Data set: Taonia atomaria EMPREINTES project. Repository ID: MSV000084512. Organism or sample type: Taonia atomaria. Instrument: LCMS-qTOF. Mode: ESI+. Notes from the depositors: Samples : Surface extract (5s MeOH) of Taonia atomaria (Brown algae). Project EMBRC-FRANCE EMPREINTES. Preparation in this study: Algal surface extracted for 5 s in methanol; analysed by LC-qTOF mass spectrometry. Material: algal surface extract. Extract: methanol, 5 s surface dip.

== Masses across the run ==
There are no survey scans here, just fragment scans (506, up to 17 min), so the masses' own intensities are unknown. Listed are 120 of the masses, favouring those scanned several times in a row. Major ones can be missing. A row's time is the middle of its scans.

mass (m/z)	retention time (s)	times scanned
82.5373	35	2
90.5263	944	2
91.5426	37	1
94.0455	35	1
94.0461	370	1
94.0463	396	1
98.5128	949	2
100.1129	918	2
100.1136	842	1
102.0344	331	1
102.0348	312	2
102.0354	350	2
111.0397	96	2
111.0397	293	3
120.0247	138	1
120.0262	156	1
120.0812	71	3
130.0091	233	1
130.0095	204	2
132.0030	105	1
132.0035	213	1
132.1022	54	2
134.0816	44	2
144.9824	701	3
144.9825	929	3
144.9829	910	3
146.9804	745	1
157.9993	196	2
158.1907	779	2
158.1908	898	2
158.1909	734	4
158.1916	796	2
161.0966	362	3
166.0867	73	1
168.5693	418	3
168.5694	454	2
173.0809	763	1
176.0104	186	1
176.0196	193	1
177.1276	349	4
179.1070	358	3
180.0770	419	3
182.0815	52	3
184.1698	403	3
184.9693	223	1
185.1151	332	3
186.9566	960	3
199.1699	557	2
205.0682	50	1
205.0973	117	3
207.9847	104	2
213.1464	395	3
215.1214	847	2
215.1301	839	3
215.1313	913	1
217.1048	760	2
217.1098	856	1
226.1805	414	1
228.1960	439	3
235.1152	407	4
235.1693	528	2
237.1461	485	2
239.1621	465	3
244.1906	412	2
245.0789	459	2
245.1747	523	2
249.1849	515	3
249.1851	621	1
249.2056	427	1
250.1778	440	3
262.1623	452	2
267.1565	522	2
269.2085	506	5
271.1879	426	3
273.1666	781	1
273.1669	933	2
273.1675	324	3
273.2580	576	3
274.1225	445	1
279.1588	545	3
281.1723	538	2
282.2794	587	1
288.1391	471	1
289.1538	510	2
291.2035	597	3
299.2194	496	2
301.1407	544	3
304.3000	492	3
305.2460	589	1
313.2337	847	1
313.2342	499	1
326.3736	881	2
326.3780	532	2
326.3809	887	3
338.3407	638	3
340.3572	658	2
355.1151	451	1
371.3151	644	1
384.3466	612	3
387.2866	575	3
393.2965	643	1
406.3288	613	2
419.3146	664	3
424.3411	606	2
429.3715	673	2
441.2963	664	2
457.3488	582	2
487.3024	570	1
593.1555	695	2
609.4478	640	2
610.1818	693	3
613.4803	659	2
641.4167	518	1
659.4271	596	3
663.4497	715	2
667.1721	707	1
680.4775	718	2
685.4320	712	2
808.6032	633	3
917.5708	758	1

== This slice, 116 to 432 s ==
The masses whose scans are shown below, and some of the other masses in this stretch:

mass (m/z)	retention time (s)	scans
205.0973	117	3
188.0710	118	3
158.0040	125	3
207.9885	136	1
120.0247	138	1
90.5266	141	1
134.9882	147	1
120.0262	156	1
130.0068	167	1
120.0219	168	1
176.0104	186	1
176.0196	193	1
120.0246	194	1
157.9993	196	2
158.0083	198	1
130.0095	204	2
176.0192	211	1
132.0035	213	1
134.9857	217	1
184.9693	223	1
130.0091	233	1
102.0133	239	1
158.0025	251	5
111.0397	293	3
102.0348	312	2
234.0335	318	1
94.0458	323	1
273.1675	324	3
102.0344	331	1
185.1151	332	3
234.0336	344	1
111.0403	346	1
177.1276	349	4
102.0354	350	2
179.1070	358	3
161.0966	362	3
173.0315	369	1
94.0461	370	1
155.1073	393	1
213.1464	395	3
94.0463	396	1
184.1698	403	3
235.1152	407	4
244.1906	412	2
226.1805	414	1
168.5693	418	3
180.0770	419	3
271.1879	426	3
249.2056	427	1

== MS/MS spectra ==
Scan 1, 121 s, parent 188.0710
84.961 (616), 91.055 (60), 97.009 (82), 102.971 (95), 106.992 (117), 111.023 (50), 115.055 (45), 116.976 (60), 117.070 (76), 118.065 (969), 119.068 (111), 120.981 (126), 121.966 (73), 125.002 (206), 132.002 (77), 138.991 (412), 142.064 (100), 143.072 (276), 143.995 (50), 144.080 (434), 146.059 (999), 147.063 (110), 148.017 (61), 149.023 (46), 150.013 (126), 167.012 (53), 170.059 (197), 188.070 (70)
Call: Ion formula C11H10NO2+; adduct and structure open. Confidence 0.91.
Peak formulas, by exact mass:
- m/z 188.070 C11H10NO2+ (precursor)
- m/z 146.059 C9H8NO+ (loss of C2H2O)
- m/z 144.080 C10H10N+ (loss of CO2)
- m/z 142.064 C10H8N+ (loss of CH2O2)
- m/z 118.065 C8H8N+ (loss of C3H2O2)
- m/z 117.070 C9H9+ (loss of C2HNO2)
- m/z 115.055 C9H7+ (loss of C2H3NO2)
- m/z 91.055 C7H7+ (loss of C4H3NO2)

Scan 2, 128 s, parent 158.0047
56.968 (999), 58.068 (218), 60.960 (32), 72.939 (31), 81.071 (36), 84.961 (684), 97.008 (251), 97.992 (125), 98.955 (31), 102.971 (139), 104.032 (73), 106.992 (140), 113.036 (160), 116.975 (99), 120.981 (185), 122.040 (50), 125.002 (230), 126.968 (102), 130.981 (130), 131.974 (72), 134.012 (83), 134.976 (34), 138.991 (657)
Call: Likely calcium adduct ion: CaC8H6O+. Confidence 0.54.

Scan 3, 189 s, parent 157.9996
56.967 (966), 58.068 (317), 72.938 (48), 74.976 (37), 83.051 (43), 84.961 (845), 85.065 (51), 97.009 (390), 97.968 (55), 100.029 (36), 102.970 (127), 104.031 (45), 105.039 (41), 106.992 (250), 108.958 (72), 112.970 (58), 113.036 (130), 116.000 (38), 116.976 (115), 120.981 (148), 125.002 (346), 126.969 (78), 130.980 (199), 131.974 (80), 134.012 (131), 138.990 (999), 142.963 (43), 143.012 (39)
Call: Likely calcium adduct ion: CaC6H7ONa+. Confidence 0.85.

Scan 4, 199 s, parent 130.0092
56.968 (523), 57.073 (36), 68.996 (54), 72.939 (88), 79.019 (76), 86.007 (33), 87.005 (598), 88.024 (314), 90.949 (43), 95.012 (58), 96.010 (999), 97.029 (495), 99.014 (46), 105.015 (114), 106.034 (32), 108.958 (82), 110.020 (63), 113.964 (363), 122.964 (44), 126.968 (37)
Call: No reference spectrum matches. No formula scored well. Neutral losses: HNCO to 87.005. Fragments with one fitting formula: 97.029 C5H5O2+.

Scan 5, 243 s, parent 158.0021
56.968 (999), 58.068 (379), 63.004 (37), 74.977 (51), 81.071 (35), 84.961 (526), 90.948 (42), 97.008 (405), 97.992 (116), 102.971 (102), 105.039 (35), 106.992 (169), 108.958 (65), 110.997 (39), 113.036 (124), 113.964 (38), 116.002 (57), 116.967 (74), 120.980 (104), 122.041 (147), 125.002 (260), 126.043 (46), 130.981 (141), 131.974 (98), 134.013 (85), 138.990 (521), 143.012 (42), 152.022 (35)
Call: Likely calcium adduct ion: CaC8H6O+. Confidence 0.54.

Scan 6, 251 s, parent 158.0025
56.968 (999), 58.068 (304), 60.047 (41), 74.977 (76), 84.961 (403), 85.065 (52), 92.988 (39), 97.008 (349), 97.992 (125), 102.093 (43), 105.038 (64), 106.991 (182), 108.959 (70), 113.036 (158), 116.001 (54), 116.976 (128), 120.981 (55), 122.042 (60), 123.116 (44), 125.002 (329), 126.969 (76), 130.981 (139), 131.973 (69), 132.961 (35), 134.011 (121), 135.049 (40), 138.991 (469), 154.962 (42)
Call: Likely calcium adduct ion: CaC6H4N3+. Confidence 0.68.

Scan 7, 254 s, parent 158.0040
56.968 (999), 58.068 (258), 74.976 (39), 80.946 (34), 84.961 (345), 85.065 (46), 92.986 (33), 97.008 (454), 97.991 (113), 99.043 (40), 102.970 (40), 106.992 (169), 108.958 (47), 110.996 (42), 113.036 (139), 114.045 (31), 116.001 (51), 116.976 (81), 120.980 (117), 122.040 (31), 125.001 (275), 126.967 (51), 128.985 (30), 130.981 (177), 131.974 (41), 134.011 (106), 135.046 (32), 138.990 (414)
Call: Likely calcium adduct ion: CaC8H6O+. Confidence 0.54.

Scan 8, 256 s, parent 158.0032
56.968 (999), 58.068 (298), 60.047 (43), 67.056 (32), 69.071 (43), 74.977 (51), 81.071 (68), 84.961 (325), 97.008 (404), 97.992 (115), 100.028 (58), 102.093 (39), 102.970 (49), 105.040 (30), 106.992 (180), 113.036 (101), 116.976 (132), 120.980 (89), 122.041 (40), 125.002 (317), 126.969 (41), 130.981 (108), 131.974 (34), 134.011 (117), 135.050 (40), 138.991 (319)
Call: Likely calcium adduct ion: CaC8H6O+. Confidence 0.54.

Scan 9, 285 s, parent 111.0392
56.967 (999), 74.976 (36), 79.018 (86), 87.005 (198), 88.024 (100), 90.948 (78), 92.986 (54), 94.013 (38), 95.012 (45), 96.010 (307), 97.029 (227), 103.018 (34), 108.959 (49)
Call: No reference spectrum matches. No formula scored well.

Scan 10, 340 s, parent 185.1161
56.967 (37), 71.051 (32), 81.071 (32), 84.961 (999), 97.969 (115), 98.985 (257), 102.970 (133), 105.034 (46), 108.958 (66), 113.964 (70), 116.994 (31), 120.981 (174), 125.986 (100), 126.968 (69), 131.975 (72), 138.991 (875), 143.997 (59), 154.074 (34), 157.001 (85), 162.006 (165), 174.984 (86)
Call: Ion formula probably C10H17O3+. The call may need more than this one scan. Some main peaks are unassigned, so the spectrum may be mixed.

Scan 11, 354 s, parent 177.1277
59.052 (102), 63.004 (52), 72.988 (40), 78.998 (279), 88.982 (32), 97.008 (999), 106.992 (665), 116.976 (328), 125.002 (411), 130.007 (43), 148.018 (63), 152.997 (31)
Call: Ion formula probably C12H17O+. The call may need more than this one scan. Some main peaks are unassigned, so the spectrum may be mixed.

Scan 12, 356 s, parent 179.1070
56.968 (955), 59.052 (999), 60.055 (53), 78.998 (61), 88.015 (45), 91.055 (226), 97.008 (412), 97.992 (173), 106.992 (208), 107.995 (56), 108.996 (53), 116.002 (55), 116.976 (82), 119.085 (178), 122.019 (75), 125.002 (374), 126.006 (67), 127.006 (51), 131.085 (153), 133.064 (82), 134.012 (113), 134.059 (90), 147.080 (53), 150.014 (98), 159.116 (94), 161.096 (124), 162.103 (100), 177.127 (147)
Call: Ion C11H15O2+, likely [M+H]+ of C11H14O2; structure open. Some main peaks are unassigned, so the spectrum may be mixed.

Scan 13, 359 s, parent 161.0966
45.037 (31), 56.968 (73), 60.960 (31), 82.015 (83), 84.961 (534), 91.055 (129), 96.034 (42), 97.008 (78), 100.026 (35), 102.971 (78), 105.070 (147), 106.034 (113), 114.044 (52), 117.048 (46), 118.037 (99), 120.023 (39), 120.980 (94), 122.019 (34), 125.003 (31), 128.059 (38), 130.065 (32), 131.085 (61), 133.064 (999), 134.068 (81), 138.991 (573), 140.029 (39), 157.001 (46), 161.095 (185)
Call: Elutes with scan 12, and together they fit one molecule, C11H14O2, as [M+H]+ there and [M+H-H2O]+ here. The ion is then C11H13O+.
Peak formulas, by exact mass:
- m/z 161.095 C11H13O+ (precursor)
- m/z 133.064 C9H9O+ (loss of C2H4)
- m/z 131.085 C10H11+ (loss of CH2O)
- m/z 105.070 C8H9+ (loss of C3H4O)
- m/z 91.055 C7H7+ (loss of C4H6O)

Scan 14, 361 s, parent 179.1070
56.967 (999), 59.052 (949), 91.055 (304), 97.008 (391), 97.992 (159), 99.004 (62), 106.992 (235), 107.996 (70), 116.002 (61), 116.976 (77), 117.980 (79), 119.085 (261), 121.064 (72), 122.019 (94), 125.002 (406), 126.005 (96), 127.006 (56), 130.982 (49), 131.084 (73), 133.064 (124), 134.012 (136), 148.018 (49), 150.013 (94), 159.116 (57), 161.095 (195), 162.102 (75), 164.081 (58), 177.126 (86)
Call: Ion C11H15O2+, likely [M+H]+ of C11H14O2; structure open. Some main peaks are unassigned, so the spectrum may be mixed.

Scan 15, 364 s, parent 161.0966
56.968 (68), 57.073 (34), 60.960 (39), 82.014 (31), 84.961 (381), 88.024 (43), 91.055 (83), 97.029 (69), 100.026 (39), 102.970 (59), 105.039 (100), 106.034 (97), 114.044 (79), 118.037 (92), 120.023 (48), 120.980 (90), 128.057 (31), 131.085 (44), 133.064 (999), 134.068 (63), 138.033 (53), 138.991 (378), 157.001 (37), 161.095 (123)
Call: Elutes with scan 12, and together they fit one molecule, C11H14O2, as [M+H]+ there and [M+H-H2O]+ here. That would make the ion C11H13O+.
Peak formulas, by exact mass:
- m/z 161.095 C11H13O+ (precursor)
- m/z 133.064 C9H9O+ (loss of C2H4)
- m/z 131.085 C10H11+ (loss of CH2O)
- m/z 91.055 C7H7+ (loss of C4H6O)

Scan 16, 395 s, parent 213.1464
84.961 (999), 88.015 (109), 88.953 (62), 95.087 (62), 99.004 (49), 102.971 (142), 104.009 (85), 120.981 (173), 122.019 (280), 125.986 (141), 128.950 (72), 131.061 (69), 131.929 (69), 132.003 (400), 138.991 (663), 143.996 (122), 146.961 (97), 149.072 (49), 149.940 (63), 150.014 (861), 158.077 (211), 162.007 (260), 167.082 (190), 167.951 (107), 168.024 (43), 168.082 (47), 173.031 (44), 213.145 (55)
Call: Ion formula probably C12H21O3+. The call may need more than this one scan. Some main peaks are unassigned, so the spectrum may be mixed.

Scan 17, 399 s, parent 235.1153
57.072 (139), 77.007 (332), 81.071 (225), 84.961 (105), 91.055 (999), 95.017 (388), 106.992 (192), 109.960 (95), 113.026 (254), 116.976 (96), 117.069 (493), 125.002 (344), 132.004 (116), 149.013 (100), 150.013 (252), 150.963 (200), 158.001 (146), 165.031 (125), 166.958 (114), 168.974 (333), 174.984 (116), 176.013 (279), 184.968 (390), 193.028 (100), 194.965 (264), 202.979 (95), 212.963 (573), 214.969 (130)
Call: Ion formula probably C14H19OS+. Some main peaks are unassigned, so the spectrum may be mixed.

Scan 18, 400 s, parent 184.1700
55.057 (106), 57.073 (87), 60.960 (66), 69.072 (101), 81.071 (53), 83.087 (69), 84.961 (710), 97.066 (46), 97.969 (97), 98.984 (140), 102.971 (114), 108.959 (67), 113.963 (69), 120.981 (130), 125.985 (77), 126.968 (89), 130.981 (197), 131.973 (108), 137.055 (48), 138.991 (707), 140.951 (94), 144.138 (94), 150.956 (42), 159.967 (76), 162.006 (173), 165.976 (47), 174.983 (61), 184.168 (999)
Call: Ion formula probably C11H22NO+. Some main peaks are unassigned, so the spectrum may be mixed.

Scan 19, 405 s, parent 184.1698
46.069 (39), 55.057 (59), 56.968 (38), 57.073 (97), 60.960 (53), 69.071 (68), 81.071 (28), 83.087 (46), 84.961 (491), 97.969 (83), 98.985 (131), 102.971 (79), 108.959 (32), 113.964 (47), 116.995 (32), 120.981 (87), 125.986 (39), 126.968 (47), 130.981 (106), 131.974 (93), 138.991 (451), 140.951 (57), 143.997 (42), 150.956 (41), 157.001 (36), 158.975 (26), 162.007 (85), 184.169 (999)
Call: Ion formula probably C11H22NO+. Some main peaks are unassigned, so the spectrum may be mixed.

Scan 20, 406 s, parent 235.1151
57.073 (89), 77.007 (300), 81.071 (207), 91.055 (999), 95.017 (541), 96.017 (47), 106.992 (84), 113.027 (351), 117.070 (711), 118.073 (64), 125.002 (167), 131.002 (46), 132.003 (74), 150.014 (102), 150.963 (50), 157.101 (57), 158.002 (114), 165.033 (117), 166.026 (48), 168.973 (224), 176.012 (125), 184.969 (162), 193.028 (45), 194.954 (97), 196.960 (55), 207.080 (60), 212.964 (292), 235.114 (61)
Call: Ion formula probably C14H19OS+. Confidence 0.59.
Peak formulas, by exact mass:
- m/z 235.114 C14H19OS+ (precursor)
- m/z 157.101 C12H13+ (loss of C2H6OS)
- m/z 117.070 C9H9+ (loss of C5H10OS)
- m/z 91.055 C7H7+ (loss of C7H12OS)
- m/z 81.071 C6H9+ (loss of C8H10OS)
- m/z 77.007 C2H5OS+ (loss of C12H14)

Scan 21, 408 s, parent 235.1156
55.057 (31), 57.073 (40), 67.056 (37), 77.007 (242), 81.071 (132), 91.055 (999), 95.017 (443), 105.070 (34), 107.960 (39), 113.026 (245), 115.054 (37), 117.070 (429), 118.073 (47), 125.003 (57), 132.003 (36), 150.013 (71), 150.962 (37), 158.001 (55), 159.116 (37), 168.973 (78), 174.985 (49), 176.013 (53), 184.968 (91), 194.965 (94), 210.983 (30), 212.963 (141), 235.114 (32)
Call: Ion formula probably C14H19OS+. Confidence 0.59.
Peak formulas, by exact mass:
- m/z 235.114 C14H19OS+ (precursor)
- m/z 117.070 C9H9+ (loss of C5H10OS)
- m/z 91.055 C7H7+ (loss of C7H12OS)
- m/z 81.071 C6H9+ (loss of C8H10OS)
- m/z 77.007 C2H5OS+ (loss of C12H14)

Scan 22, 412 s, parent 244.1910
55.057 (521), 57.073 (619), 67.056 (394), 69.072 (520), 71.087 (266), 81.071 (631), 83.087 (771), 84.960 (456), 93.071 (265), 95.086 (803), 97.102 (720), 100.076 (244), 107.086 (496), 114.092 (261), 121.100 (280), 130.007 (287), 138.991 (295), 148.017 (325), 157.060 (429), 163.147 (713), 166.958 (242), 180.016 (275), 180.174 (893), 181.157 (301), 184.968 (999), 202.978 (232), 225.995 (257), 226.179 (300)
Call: Ion C13H26NO3+, likely [M+H]+ of C13H25NO3; structure open. Some main peaks are unassigned, so the spectrum may be mixed.

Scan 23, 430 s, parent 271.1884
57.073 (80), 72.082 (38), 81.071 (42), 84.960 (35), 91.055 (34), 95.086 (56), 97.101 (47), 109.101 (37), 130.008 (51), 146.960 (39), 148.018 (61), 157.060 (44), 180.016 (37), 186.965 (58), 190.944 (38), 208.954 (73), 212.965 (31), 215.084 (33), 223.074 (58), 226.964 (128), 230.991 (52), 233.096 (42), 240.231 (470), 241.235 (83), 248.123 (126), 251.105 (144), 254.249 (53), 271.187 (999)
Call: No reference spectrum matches. No formula scored well. Fragments with one fitting formula: 109.101 C8H13+, 97.101 C7H13+, 95.086 C7H11+, 72.082 C4H10N+.

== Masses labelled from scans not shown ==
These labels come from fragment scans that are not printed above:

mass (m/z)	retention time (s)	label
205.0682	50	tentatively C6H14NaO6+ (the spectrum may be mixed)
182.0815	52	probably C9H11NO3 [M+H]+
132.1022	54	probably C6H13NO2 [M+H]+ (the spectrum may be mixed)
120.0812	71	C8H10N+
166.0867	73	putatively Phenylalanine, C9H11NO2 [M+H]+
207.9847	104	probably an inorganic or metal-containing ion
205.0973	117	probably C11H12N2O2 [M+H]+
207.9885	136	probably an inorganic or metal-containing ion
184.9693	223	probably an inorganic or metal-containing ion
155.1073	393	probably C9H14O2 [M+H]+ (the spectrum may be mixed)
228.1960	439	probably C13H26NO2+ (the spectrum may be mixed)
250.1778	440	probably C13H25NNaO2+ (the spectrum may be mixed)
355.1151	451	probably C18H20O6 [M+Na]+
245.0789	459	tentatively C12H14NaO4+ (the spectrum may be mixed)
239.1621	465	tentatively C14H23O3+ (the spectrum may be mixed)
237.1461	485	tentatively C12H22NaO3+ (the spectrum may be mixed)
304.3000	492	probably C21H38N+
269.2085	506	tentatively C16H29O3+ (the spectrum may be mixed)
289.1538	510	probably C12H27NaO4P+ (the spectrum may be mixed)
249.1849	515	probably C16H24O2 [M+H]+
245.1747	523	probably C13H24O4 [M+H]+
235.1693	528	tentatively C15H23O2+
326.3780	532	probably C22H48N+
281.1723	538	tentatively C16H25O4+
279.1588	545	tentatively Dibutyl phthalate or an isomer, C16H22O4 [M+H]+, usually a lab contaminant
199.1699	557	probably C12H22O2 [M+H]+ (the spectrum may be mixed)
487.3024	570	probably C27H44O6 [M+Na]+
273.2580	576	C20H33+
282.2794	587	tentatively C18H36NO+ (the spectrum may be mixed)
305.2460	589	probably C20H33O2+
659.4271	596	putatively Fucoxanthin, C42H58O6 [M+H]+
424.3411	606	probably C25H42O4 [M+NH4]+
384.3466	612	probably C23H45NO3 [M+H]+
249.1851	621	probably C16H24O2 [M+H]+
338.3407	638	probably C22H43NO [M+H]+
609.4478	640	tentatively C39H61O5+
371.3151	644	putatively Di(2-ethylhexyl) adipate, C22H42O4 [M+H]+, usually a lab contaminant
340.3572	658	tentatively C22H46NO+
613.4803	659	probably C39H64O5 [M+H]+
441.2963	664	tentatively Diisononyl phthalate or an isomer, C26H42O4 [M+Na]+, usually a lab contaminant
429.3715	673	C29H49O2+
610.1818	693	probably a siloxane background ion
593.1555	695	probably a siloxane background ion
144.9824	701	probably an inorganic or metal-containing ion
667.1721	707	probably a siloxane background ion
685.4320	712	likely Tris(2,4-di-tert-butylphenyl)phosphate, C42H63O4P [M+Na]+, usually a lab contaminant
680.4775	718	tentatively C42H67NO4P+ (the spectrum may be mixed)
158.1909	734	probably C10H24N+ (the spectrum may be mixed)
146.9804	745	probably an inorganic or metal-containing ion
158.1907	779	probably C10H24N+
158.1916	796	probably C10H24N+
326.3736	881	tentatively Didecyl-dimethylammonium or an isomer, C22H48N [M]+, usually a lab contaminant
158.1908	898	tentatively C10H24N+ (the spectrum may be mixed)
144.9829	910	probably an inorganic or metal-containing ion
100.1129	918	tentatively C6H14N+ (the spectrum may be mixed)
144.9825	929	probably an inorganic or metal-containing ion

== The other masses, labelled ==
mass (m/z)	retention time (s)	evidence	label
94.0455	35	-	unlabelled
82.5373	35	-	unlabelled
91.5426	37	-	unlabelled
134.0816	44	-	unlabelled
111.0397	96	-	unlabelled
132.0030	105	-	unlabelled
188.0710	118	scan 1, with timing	probably [M+H-NH3]+ of the molecule that gives 205.0973 (C11H12N2O2)
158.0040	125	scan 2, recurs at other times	probably a calcium adduct ion (perhaps background, or a peak's tail)
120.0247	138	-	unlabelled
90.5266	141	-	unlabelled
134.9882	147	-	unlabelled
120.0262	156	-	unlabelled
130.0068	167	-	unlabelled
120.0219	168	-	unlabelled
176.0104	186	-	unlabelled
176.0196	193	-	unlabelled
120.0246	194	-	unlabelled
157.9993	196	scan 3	probably a calcium adduct ion
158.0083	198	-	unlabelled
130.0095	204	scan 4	unlabelled
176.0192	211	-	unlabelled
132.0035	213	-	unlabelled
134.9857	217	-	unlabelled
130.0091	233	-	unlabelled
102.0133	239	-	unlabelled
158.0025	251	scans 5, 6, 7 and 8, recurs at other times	probably a calcium adduct ion (perhaps background, or a peak's tail)
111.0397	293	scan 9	unlabelled
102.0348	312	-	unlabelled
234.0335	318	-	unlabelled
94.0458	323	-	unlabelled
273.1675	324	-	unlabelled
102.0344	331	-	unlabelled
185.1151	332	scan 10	tentatively C10H17O3+ (the spectrum may be mixed)
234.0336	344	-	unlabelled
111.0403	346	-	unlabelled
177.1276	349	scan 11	tentatively C12H17O+ (the spectrum may be mixed)
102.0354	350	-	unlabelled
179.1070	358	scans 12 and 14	probably C11H14O2 [M+H]+ (the spectrum may be mixed)
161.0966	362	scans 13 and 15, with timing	probably [M+H-H2O]+ of the molecule that gives 179.1070 (C11H14O2)
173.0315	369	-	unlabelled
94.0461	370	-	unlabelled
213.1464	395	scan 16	tentatively C12H21O3+ (the spectrum may be mixed)
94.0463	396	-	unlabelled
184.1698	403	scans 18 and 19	tentatively C11H22NO+ (the spectrum may be mixed)
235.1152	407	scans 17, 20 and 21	tentatively C14H19OS+ (the spectrum may be mixed)
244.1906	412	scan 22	probably C13H25NO3 [M+H]+ (the spectrum may be mixed)
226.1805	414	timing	probably [M+H-H2O]+ of the molecule that gives 244.1906 (C13H25NO3)
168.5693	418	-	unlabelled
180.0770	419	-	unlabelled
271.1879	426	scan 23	unlabelled
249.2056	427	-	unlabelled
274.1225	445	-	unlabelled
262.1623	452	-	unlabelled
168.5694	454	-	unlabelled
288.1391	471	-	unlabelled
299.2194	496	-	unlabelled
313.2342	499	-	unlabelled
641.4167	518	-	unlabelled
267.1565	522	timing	probably [M+Na]+ of the molecule that gives 245.1747 (C13H24O4)
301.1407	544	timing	probably [M+Na]+ of the molecule that gives 279.1588 (tentatively Dibutyl phthalate or an isomer), usually a lab contaminant
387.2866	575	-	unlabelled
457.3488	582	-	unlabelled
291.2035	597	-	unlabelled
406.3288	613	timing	probably [M+Na]+ of the molecule that gives 384.3466 (C23H45NO3)
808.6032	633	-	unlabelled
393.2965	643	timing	probably [M+Na]+ of the molecule that gives 371.3151 (putatively Di(2-ethylhexyl) adipate), usually a lab contaminant
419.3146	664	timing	probably [M+H]+ of the molecule that gives 441.2963 (tentatively Diisononyl phthalate or an isomer), usually a lab contaminant
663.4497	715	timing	probably [M+H]+ of the molecule that gives 685.4320 (likely Tris(2,4-di-tert-butylphenyl)phosphate), usually a lab contaminant
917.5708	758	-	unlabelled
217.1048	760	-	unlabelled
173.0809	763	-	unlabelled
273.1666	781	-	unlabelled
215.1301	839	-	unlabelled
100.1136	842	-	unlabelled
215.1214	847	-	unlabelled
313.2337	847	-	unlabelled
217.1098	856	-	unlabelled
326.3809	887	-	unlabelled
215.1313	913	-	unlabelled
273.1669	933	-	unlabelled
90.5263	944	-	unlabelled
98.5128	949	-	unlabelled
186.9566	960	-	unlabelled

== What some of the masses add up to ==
- At 117 s, 2 masses probably come from one molecule, C11H12N2O2: 205.0973 [M+H]+ and 188.0710 [M+H-NH3]+.
- At 358 s, 2 masses probably come from one molecule, C11H14O2: 179.1070 [M+H]+ and 161.0966 [M+H-H2O]+.
- At 412 s, 2 masses probably come from one molecule, C13H25NO3: 244.1906 [M+H]+ and 226.1805 [M+H-H2O]+.
- At 523 s, 2 masses probably come from one molecule, C13H24O4: 245.1747 [M+H]+ and 267.1565 [M+Na]+.
- At 545 s, 2 masses probably come from one molecule, tentatively Dibutyl phthalate or an isomer (C16H22O4), usually a lab contaminant: 279.1588 [M+H]+ and 301.1407 [M+Na]+.
- At 612 s, 2 masses probably come from one molecule, C23H45NO3: 384.3466 [M+H]+ and 406.3288 [M+Na]+.
- At 644 s, 2 masses probably come from one molecule, putatively Di(2-ethylhexyl) adipate (C22H42O4), usually a lab contaminant: 371.3151 [M+H]+ and 393.2965 [M+Na]+.
- At 664 s, 2 masses probably come from one molecule, tentatively Diisononyl phthalate or an isomer (C26H42O4), usually a lab contaminant: 441.2963 [M+Na]+ and 419.3146 [M+H]+.
- At 712 s, 2 masses probably come from one molecule, likely Tris(2,4-di-tert-butylphenyl)phosphate (C42H63O4P), usually a lab contaminant: 685.4320 [M+Na]+ and 663.4497 [M+H]+.